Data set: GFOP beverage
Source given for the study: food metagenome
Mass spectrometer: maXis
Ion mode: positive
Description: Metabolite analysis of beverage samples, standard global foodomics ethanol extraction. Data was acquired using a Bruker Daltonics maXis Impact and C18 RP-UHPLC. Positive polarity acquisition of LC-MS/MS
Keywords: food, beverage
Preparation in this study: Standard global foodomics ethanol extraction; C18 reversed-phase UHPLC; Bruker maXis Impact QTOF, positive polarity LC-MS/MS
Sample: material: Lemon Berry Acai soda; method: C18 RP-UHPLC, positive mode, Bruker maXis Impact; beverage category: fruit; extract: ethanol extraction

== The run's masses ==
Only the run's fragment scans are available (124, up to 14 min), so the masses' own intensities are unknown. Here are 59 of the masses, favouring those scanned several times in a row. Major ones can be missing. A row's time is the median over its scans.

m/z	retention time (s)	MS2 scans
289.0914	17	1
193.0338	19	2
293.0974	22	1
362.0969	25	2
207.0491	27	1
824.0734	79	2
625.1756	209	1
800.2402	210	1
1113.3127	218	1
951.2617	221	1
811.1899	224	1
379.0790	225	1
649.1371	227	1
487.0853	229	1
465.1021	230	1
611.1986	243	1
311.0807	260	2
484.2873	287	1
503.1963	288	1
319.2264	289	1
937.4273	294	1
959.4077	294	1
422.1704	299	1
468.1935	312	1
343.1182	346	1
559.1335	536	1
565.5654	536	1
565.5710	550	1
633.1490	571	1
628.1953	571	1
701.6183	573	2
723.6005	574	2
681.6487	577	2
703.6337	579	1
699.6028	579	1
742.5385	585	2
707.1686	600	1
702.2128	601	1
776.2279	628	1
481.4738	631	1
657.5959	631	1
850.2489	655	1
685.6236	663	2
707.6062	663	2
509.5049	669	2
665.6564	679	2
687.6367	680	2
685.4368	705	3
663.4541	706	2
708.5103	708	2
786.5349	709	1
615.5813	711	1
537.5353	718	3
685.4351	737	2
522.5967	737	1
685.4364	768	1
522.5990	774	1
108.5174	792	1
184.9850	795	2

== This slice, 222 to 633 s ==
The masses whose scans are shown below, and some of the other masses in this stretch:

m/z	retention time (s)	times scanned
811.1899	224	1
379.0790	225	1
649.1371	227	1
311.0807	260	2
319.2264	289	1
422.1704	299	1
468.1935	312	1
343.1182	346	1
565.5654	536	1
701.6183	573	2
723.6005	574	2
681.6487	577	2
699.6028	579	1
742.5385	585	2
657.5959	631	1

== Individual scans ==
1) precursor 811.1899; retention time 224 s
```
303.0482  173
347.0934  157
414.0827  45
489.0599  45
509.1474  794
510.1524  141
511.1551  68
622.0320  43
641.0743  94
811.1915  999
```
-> Ion C33H40NaO22+, likely [M+Na]+ of C33H40O22; structure open. Likely class: Flavonoids.
Structure candidates for C33H40O22 [M+Na]+, most likely first:
  Quercetin 3-sophorotrioside, O=c1c(OC2OC(CO)C(O)C(O)C2OC2OC(CO)C(O)C(O)C2OC2OC(CO)C(O)C(O)C2O)c(-c2ccc(O)c(O)c2)oc2cc(O)cc(O)c12, p=9%
  O=c1c(O)c(-c2ccc(O)c(O)c2)oc2cc(OC3OC(CO)C(OC4OC(CO)C(OC5OC(CO)C(O)C(O)C5O)C(O)C4O)C(O)C3O)cc(O)c12, p=3%
  O=c1c(OC2OC(COC3OC(CO)C(OC4OC(CO)C(O)C(O)C4O)C(O)C3O)C(O)C(O)C2O)c(-c2ccc(O)c(O)c2)oc2cc(O)cc(O)c12 (in silico), p=3%
  none of these, p=85%
Peak assignments:
  811.1915 C33H40NaO22+ (precursor)
  347.0934 C12H20NaO10+

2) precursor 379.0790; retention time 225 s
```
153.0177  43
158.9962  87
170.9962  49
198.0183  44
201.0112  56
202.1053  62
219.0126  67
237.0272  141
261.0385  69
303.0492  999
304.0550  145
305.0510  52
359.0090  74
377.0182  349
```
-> Best ion formula, uncertain: C19H16NaO7+. Another ion of the same compound would help confirm this.
Peak assignments:
  303.0492 C15H11O7+ (loss of C4H5Na)
  261.0385 C13H9O6+
  153.0177 C7H5O4+

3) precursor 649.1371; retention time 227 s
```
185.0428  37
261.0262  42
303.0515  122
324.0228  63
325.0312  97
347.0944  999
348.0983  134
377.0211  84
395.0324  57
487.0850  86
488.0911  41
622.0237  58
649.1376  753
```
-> Ion C27H30NaO17+, likely [M+Na]+ of C27H30O17; structure open.
Structure candidates for C27H30O17 [M+Na]+, most likely first:
  Quercetin 3-gentiobioside, O=c1c(OC2OC(COC3OC(CO)C(O)C(O)C3O)C(O)C(O)C2O)c(-c2ccc(O)c(O)c2)oc2cc(O)cc(O)c12, p=10%
  Quercetin 3-O-sophoroside, O=c1c(OC2OC(CO)C(O)C(O)C2OC2OC(CO)C(O)C(O)C2O)c(-c2ccc(O)c(O)c2)oc2cc(O)cc(O)c12, p=3%
  none of these, p=87%
Peak assignments:
  649.1376 C27H30NaO17+ (precursor)
  347.0944 C12H20NaO10+
  325.0312 C15H10NaO7+

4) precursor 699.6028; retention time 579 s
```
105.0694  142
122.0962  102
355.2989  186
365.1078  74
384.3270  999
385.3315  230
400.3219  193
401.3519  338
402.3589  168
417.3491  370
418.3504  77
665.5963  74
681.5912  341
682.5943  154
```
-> Losses from the precursor: H2O to 681.5912. Small ions: 122.0962 C8H12N+, 105.0694 C8H9+.

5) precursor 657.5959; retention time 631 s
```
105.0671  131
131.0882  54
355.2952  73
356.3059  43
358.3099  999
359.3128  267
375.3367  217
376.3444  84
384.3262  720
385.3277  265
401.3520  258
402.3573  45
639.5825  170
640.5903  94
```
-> Best ion formula, uncertain: C42H77N2O3+.
Peak assignments:
  639.5825 C42H75N2O2+ (loss of H2O)
  401.3520 C26H45N2O+
  384.3262 C26H42NO+
  375.3367 C24H43N2O+
  358.3099 C24H40NO+
  355.2952 C20H39N2O3+

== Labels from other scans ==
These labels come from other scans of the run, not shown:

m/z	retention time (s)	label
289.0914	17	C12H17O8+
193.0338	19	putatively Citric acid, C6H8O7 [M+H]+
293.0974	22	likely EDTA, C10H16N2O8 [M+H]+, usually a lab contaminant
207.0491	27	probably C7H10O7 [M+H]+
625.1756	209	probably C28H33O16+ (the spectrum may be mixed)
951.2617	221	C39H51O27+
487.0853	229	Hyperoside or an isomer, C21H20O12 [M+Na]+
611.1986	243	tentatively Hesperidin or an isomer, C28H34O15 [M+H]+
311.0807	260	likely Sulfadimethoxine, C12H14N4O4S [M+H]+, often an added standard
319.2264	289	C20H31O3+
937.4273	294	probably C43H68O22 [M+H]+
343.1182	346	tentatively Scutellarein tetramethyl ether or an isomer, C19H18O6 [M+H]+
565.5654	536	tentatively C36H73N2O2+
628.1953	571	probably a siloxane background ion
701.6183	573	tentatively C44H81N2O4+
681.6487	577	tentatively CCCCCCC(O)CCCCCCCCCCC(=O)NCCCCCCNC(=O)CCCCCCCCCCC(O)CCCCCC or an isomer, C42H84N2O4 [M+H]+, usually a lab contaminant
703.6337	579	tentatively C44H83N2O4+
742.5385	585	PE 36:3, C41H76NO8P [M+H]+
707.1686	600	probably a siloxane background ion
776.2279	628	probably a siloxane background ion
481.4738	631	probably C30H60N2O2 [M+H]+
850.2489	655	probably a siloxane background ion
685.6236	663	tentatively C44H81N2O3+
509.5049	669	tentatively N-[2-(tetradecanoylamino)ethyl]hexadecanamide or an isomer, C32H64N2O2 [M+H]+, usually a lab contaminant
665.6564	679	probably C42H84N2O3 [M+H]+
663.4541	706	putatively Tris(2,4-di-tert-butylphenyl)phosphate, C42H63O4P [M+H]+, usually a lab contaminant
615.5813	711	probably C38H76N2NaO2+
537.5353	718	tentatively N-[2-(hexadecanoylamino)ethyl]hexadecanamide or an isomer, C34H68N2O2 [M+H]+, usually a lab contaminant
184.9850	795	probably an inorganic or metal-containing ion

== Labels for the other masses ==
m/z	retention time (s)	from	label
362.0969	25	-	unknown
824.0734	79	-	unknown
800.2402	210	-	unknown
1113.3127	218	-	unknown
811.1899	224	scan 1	probably C33H40O22 [M+Na]+
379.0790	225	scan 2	tentatively C19H16NaO7+
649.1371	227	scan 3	probably C27H30O17 [M+Na]+
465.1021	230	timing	probably [M+H]+ of the molecule that gives 487.0853 (Hyperoside or an isomer)
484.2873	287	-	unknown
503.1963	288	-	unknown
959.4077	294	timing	probably [M+Na]+ of the molecule that gives 937.4273 (C43H68O22)
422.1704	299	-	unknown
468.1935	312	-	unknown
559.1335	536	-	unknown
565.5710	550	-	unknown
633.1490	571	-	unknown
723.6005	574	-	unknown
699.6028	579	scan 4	unknown
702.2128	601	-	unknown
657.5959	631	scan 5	tentatively C42H77N2O3+
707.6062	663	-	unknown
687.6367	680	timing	probably [M+Na]+ of the molecule that gives 665.6564 (C42H84N2O3)
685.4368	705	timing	probably [M+Na]+ of the molecule that gives 663.4541 (putatively Tris(2,4-di-tert-butylphenyl)phosphate), usually a lab contaminant
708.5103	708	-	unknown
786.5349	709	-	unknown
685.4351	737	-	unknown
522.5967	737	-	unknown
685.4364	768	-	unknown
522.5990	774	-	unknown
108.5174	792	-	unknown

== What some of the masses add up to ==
- At 229 s, 2 masses probably come from one molecule, Hyperoside or an isomer (C21H20O12): 487.0853 [M+Na]+ and 465.1021 [M+H]+.
- At 294 s, 2 masses probably come from one molecule, C43H68O22: 937.4273 [M+H]+ and 959.4077 [M+Na]+.
- At 679 s, 2 masses probably come from one molecule, C42H84N2O3: 665.6564 [M+H]+ and 687.6367 [M+Na]+.
- At 706 s, 2 masses probably come from one molecule, putatively Tris(2,4-di-tert-butylphenyl)phosphate (C42H63O4P), usually a lab contaminant: 663.4541 [M+H]+ and 685.4368 [M+Na]+.